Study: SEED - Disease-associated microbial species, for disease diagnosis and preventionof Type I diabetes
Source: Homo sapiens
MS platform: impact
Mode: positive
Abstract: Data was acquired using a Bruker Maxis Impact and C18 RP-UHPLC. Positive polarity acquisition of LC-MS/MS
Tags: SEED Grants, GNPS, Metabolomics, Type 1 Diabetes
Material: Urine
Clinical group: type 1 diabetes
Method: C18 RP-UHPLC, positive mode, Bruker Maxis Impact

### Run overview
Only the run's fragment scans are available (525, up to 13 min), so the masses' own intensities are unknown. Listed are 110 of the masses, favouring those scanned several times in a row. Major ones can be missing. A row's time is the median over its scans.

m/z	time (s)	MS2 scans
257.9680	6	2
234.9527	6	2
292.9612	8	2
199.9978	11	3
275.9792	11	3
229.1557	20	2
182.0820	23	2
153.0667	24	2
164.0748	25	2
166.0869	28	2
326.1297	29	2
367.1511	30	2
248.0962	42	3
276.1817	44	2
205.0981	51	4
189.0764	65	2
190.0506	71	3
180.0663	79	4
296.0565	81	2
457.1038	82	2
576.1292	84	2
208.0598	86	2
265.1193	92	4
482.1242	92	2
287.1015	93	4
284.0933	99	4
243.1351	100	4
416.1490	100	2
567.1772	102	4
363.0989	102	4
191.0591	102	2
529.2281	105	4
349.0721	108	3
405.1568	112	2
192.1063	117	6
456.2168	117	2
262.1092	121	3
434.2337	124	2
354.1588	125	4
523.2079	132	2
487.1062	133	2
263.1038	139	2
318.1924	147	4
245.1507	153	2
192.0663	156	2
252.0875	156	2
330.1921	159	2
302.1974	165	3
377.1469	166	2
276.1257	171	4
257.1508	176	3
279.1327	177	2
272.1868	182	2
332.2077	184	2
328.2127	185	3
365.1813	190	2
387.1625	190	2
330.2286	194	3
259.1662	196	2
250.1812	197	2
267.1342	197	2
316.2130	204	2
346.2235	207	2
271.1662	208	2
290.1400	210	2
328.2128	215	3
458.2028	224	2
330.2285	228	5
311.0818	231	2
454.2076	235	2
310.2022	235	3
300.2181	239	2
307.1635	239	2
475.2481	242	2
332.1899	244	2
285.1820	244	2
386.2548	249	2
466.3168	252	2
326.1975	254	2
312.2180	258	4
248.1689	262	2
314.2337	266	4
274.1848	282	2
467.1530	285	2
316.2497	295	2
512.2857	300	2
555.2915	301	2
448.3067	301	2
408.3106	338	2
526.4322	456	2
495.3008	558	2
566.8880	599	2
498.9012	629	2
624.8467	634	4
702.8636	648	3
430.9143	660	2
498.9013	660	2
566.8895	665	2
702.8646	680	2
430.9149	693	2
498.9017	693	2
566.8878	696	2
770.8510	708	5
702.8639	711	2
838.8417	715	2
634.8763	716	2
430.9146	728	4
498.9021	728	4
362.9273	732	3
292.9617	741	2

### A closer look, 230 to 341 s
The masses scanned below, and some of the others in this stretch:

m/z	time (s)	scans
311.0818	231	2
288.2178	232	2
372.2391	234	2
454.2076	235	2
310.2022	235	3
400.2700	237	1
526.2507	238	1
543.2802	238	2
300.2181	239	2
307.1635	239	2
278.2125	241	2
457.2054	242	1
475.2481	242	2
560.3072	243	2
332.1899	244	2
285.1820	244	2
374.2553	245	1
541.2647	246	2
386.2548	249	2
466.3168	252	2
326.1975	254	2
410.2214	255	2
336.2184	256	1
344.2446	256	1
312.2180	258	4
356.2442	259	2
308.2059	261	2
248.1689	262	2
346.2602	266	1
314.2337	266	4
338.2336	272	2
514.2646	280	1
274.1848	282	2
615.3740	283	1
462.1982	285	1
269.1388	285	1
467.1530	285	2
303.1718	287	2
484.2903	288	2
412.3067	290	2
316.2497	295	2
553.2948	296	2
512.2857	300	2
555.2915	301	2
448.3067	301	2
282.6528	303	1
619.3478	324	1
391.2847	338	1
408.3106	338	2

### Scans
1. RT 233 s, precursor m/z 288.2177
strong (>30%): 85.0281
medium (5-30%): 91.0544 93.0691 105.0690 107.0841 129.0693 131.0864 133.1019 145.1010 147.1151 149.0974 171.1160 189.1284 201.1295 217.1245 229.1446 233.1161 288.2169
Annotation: Tentative composition C15H30NO4+. (p = 0.84).
Peak formulas, by exact mass: 85.0281 C4H5O2+ | 91.0544 C7H7+ | 93.0691 C7H9+ | 105.0690 C8H9+ | 129.0693 C10H9+ | 131.0864 C10H11+ | 133.1019 C10H13+ | 145.1010 C11H13+ | 189.1284 C13H17O+ | 229.1446 C12H21O4+ (loss of C3H9N) | 288.2169 C15H30NO4+ precursor

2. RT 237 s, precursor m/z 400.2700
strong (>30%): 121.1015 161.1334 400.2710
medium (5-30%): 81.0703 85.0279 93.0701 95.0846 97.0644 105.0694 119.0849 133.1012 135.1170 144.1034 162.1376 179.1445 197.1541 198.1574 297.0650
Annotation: The ion is C21H38NO6+. (p = 0.99).
Peak formulas, by exact mass: 81.0703 C6H9+ | 85.0279 C4H5O2+ | 93.0701 C7H9+ | 97.0644 C6H9O+ | 105.0694 C8H9+ | 119.0849 C9H11+ | 121.1015 C9H13+ | 133.1012 C10H13+ | 135.1170 C10H15+ | 161.1334 C12H17+ | 197.1541 C12H21O2+ | 400.2710 C21H38NO6+ precursor

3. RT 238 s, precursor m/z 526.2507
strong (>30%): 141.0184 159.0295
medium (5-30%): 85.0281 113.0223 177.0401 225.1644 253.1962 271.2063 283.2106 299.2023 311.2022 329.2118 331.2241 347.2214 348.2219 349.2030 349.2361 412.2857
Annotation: Ion C22H40NO13+, likely [M+NH4]+ of C22H36O13; structure open. (p = 0.75).
Peak formulas, by exact mass: 85.0281 C4H5O2+ | 141.0184 C6H5O4+ | 159.0295 C6H7O5+ | 177.0401 C6H9O6+ | 225.1644 C17H21+ | 253.1962 C19H25+ | 271.2063 C19H27O+ | 299.2023 C20H27O2+ | 311.2022 C21H27O2+ | 329.2118 C21H29O3+ | 347.2214 C21H31O4+ | 349.2030 C20H29O5+ | 349.2361 C21H33O4+

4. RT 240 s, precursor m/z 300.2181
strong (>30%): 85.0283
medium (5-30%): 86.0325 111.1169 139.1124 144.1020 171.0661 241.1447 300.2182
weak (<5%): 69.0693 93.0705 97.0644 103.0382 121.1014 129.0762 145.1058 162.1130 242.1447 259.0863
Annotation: Fragments are those of a acylcarnitine. Mass fits CAR 9:1, C16H29NO4, as [M+H]+.
Peak formulas, by exact mass: 69.0693 C5H9+ | 85.0283 C4H5O2+ | 111.1169 C8H15+ | 139.1124 C9H15O+ | 144.1020 C7H14NO2+ | 171.0661 C8H11O4+ | 241.1447 C13H21O4+ (loss of C3H9N) | 300.2182 C16H30NO4+ precursor

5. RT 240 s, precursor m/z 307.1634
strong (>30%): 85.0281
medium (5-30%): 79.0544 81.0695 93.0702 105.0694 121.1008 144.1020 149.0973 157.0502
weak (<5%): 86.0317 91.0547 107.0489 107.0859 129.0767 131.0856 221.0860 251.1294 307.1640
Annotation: The ion is C14H24N2NaO4+. (p = 0.96). Class: Carboxylic acids and derivatives. This ion alone may not settle the call.
Peak formulas, by exact mass: 79.0544 C6H7+ | 81.0695 C6H9+ | 85.0281 C4H5O2+ | 93.0702 C7H9+ | 105.0694 C8H9+ | 121.1008 C9H13+ | 131.0856 C10H11+ | 144.1020 C7H14NO2+ | 157.0502 C7H9O4+ | 307.1640 C14H24N2NaO4+ precursor

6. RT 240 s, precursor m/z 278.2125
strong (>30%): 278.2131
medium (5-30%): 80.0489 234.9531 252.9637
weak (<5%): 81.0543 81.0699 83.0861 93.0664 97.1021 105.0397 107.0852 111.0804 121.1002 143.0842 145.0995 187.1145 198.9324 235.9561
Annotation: The ion is C17H28NO2+. (p = 0.92).
Peak formulas, by exact mass: 80.0489 C5H6N+ | 81.0699 C6H9+ | 83.0861 C6H11+ | 97.1021 C7H13+ | 107.0852 C8H11+ | 111.0804 C7H11O+ | 278.2131 C17H28NO2+ precursor

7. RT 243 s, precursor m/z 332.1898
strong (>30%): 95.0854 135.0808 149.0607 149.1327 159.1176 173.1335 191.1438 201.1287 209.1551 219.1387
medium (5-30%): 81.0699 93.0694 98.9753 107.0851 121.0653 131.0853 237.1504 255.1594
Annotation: The ion is C16H30NO4S+. (p = 0.90).
Peak formulas, by exact mass: 81.0699 C6H9+ | 93.0694 C7H9+ | 95.0854 C7H11+ | 98.9753 H3O4S+ | 107.0851 C8H11+ | 121.0653 C8H9O+ | 131.0853 C10H11+ | 135.0808 C9H11O+ | 149.0607 C9H9O2+ | 149.1327 C11H17+ | 159.1176 C12H15+ | 173.1335 C13H17+ | 191.1438 C13H19O+ | 219.1387 C14H19O2+ | 255.1594 C14H23O4+ (loss of C2H7NS)

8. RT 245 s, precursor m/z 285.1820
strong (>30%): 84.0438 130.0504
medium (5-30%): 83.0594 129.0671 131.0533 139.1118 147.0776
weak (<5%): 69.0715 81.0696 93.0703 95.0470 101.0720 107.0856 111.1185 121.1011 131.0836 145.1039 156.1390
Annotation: Ion C14H25N2O4+, likely [M+H]+ of C14H24N2O4; structure open. (p = 0.74). Class: Carboxylic acids and derivatives.
Peak formulas, by exact mass: 84.0438 C4H6NO+ | 93.0703 C7H9+ | 130.0504 C5H8NO3+ | 139.1118 C9H15O+ | 147.0776 C5H11N2O3+ | 156.1390 C9H18NO+

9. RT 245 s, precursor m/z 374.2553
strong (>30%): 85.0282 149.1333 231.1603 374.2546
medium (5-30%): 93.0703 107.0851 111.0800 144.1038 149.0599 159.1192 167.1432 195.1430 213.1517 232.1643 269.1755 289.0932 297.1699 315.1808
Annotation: The ion is C19H36NO6+. (p = 1.00).
Peak formulas, by exact mass: 85.0282 C4H5O2+ | 93.0703 C7H9+ | 107.0851 C8H11+ | 111.0800 C7H11O+ | 149.0599 C9H9O2+ | 149.1333 C11H17+ | 167.1432 C11H19O+ | 231.1603 C12H23O4+ | 269.1755 C15H25O4+ | 297.1699 C16H25O5+ | 315.1808 C16H27O6+ (loss of C3H9N) | 374.2546 C19H36NO6+ precursor

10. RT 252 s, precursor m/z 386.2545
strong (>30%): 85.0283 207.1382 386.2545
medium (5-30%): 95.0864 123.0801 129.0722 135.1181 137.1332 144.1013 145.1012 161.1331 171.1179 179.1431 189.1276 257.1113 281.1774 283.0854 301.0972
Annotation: Level 3: CAR 13:2;O2 | C20H35NO6 | [M+H]+.
Peak formulas, by exact mass: 85.0283 C4H5O2+ | 95.0864 C7H11+ | 123.0801 C8H11O+ | 137.1332 C10H17+ | 144.1013 C7H14NO2+ | 145.1012 C11H13+ | 161.1331 C12H17+ | 171.1179 C13H15+ | 179.1431 C12H19O+ | 189.1276 C13H17O+ | 207.1382 C13H19O2+ | 281.1774 C19H23NO+• | 386.2545 C20H36NO6+ precursor

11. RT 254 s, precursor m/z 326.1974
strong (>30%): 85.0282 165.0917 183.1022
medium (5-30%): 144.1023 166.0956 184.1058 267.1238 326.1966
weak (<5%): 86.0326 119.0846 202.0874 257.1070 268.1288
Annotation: Lipid: CAR 10:3;O (C17H27NO5, [M+H]+).
Peak formulas, by exact mass: 85.0282 C4H5O2+ | 144.1023 C7H14NO2+ | 165.0917 C10H13O2+ | 183.1022 C10H15O3+ | 267.1238 C14H19O5+ (loss of C3H9N) | 326.1966 C17H28NO5+ precursor

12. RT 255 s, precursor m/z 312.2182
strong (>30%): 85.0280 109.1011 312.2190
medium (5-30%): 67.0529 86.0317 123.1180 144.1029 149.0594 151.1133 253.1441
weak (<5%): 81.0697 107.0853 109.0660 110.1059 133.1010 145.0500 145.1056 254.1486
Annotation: acylcarnitine; CAR 10:2; C17H29NO4; [M+H]+.
Peak formulas, by exact mass: 81.0697 C6H9+ | 85.0280 C4H5O2+ | 107.0853 C8H11+ | 109.1011 C8H13+ | 123.1180 C9H15+ | 144.1029 C7H14NO2+ | 145.0500 C6H9O4+ | 149.0594 C9H9O2+ | 253.1441 C14H21O4+ (loss of C3H9N) | 312.2190 C17H30NO4+ precursor

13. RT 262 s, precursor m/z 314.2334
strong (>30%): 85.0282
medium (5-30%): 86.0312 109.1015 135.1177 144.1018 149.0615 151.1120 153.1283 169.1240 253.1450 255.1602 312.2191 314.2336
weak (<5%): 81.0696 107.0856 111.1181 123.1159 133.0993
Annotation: Level 3: CAR 10:1 | C17H31NO4 | [M+H]+.
Peak formulas, by exact mass: 85.0282 C4H5O2+ | 107.0856 C8H11+ | 109.1015 C8H13+ | 135.1177 C10H15+ | 144.1018 C7H14NO2+ | 151.1120 C10H15O+ | 153.1283 C10H17O+ | 255.1602 C14H23O4+ (loss of C3H9N) | 314.2336 C17H32NO4+ precursor

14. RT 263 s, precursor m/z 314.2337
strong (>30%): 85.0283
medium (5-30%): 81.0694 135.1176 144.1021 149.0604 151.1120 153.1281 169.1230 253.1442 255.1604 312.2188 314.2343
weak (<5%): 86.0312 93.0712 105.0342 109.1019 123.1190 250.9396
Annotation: [M+H]+ of CAR 10:1, C17H31NO4 (rule-based lipid annotation). Double-bond position and branching are not determined.
Peak formulas, by exact mass: 81.0694 C6H9+ | 85.0283 C4H5O2+ | 109.1019 C8H13+ | 135.1176 C10H15+ | 144.1021 C7H14NO2+ | 149.0604 C9H9O2+ | 151.1120 C10H15O+ | 153.1281 C10H17O+ | 169.1230 C10H17O2+ | 255.1604 C14H23O4+ (loss of C3H9N) | 314.2343 C17H32NO4+ precursor

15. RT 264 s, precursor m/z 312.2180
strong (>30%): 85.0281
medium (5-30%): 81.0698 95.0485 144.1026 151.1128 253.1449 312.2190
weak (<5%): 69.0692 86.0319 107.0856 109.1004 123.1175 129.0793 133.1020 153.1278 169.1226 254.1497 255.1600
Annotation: Level 3: CAR 10:2 | C17H29NO4 | [M+H]+. The chain is known only by its carbons and double bonds.
Peak formulas, by exact mass: 81.0698 C6H9+ | 85.0281 C4H5O2+ | 95.0485 C6H7O+ | 123.1175 C9H15+ | 144.1026 C7H14NO2+ | 151.1128 C10H15O+ | 253.1449 C14H21O4+ (loss of C3H9N) | 312.2190 C17H30NO4+ precursor

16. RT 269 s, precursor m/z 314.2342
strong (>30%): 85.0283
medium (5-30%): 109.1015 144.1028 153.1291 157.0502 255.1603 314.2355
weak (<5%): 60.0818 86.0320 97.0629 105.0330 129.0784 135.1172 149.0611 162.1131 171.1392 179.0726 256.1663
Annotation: acylcarnitine; CAR 10:1; C17H31NO4; [M+H]+.
Peak formulas, by exact mass: 85.0283 C4H5O2+ | 109.1015 C8H13+ | 144.1028 C7H14NO2+ | 157.0502 C7H9O4+ | 255.1603 C14H23O4+ (loss of C3H9N) | 314.2355 C17H32NO4+ precursor

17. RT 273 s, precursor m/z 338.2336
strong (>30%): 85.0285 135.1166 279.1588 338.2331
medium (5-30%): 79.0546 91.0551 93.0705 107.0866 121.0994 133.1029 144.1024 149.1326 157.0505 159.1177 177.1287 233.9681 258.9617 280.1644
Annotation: Level 3: CAR 12:3 | C19H31NO4 | [M+H]+. The chain is known only by its carbons and double bonds.
Peak formulas, by exact mass: 79.0546 C6H7+ | 85.0285 C4H5O2+ | 91.0551 C7H7+ | 93.0705 C7H9+ | 107.0866 C8H11+ | 135.1166 C10H15+ | 144.1024 C7H14NO2+ | 149.1326 C11H17+ | 157.0505 C7H9O4+ | 159.1177 C12H15+ | 279.1588 C16H23O4+ (loss of C3H9N) | 338.2331 C19H32NO4+ precursor

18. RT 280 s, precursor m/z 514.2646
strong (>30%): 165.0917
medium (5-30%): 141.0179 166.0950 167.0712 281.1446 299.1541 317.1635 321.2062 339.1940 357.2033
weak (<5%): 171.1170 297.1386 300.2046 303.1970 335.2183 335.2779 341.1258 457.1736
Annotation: Ion C25H40NO10+, likely [M+NH4]+ of C25H36O10; structure open. A better scan would help confirm this. (p = 0.90).
Structure candidates for C25H36O10 [M+NH4]+, most likely first: 22% alpha-CMBHC glucuronide, Cc1c(C)c2c(c(C)c1OC1OC(C(=O)O)C(O)C(O)C1O)CCC(C)(CCCC(C)C(=O)O)O2 | 78% none of these
Peak formulas, by exact mass: 141.0179 C6H5O4+ | 165.0917 C10H13O2+ | 167.0712 C9H11O3+ | 171.1170 C13H15+ | 303.1970 C19H27O3+ | 317.1635 C18H23NO4+• | 321.2062 C19H29O4+

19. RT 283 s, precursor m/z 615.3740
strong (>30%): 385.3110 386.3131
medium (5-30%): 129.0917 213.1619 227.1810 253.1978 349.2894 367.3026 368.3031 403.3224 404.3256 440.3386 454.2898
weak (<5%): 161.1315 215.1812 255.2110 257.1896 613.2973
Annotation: Ion C32H55O11+, likely [M+H]+ of C32H54O11; structure open. (p = 0.78). Class: Steroids and steroid derivatives. A better scan would help confirm this.
Peak formulas, by exact mass: 129.0917 C7H13O2+ | 255.2110 C19H27+ | 257.1896 C18H25O+ | 385.3110 C26H41O2+ | 403.3224 C26H43O3+

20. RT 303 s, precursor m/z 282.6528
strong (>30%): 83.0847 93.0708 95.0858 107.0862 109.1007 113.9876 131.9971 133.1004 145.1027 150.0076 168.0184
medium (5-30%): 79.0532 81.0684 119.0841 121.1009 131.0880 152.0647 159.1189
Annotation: Not annotated.

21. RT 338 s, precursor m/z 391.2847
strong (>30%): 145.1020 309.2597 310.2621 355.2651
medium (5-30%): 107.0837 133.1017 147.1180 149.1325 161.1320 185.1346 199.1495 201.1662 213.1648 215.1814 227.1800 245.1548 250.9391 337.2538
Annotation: C24H38O4, seen as [M+H]+. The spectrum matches 12-Ketolithocholic acid, CC(CCC(=O)O)C1CCC2C3CCC4CC(O)CCC4(C)C3CC(=O)C12C (MSI level 2). A positional isomer or stereoisomer could give the same spectrum. Class: Lipids and lipid-like molecules > Steroids and steroid derivatives.
Peak formulas, by exact mass: 133.1017 C10H13+ | 145.1020 C11H13+ | 147.1180 C11H15+ | 149.1325 C11H17+ | 161.1320 C12H17+ | 213.1648 C16H21+ | 227.1800 C17H23+ | 245.1548 C16H21O2+ | 337.2538 C24H33O+ (loss of 3 H2O) | 355.2651 C24H35O2+ (loss of 2 H2O)

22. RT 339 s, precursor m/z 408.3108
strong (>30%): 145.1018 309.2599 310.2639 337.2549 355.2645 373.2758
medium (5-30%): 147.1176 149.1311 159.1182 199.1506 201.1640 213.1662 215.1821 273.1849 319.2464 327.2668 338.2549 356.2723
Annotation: Comes out with scan 21, and together they fit one molecule, C24H38O4, as [M+H]+ there and [M+NH4]+ here. Going by this scan only: Low-mass fragments fit 147.1176 C11H15+, 145.1018 C11H13+.

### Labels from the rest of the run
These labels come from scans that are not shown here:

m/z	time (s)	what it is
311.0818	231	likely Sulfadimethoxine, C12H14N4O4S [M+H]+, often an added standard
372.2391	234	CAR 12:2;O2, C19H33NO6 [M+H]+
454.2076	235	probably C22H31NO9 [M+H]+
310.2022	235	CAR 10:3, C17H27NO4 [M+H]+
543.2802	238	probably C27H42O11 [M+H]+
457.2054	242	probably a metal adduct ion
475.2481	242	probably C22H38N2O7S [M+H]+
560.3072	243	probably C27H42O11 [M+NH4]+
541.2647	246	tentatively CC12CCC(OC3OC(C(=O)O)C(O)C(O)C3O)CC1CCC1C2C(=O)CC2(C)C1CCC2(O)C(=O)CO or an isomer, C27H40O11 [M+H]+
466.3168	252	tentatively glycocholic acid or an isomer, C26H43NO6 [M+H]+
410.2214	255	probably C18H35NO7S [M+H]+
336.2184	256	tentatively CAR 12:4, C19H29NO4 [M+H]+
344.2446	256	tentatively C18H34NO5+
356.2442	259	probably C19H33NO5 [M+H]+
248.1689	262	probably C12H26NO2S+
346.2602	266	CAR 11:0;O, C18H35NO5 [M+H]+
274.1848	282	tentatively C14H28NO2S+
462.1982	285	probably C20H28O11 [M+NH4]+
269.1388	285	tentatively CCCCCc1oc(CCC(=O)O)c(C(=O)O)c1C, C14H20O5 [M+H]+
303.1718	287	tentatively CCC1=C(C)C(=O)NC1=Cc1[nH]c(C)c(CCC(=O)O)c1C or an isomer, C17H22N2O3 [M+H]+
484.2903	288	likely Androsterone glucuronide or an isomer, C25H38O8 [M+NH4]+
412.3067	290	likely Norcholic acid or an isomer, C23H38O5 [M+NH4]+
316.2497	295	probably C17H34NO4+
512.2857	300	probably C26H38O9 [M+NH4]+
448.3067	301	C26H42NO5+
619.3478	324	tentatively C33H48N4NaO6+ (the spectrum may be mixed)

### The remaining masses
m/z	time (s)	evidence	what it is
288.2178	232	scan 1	tentatively C15H30NO4+
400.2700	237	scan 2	C21H38NO6+
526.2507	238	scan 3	probably C22H36O13 [M+NH4]+
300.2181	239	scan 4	CAR 9:1, C16H29NO4 [M+H]+
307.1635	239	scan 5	probably C14H24N2NaO4+
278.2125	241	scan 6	C17H28NO2+
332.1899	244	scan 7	C16H30NO4S+
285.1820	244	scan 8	probably C14H24N2O4 [M+H]+
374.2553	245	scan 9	C19H36NO6+
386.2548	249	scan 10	CAR 13:2;O2, C20H35NO6 [M+H]+
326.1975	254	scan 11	CAR 10:3;O, C17H27NO5 [M+H]+
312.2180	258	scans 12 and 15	CAR 10:2, C17H29NO4 [M+H]+
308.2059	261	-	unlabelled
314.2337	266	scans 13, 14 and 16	CAR 10:1, C17H31NO4 [M+H]+
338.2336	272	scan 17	CAR 12:3, C19H31NO4 [M+H]+
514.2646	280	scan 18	probably C25H36O10 [M+NH4]+
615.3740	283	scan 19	probably C32H54O11 [M+H]+
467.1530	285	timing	probably [M+Na]+ of the molecule that gives 462.1982 (C20H28O11)
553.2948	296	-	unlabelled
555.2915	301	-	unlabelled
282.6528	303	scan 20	unlabelled
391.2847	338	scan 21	putatively 12-Ketolithocholic acid, C24H38O4 [M+H]+
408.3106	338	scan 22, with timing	probably [M+NH4]+ of the molecule that gives 391.2847 (putatively 12-Ketolithocholic acid)

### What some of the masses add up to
- At 285 s, 2 masses probably come from one molecule, C20H28O11: 462.1982 [M+NH4]+ and 467.1530 [M+Na]+.
- At 338 s, 2 masses probably come from one molecule, putatively 12-Ketolithocholic acid (C24H38O4): 391.2847 [M+H]+ and 408.3106 [M+NH4]+.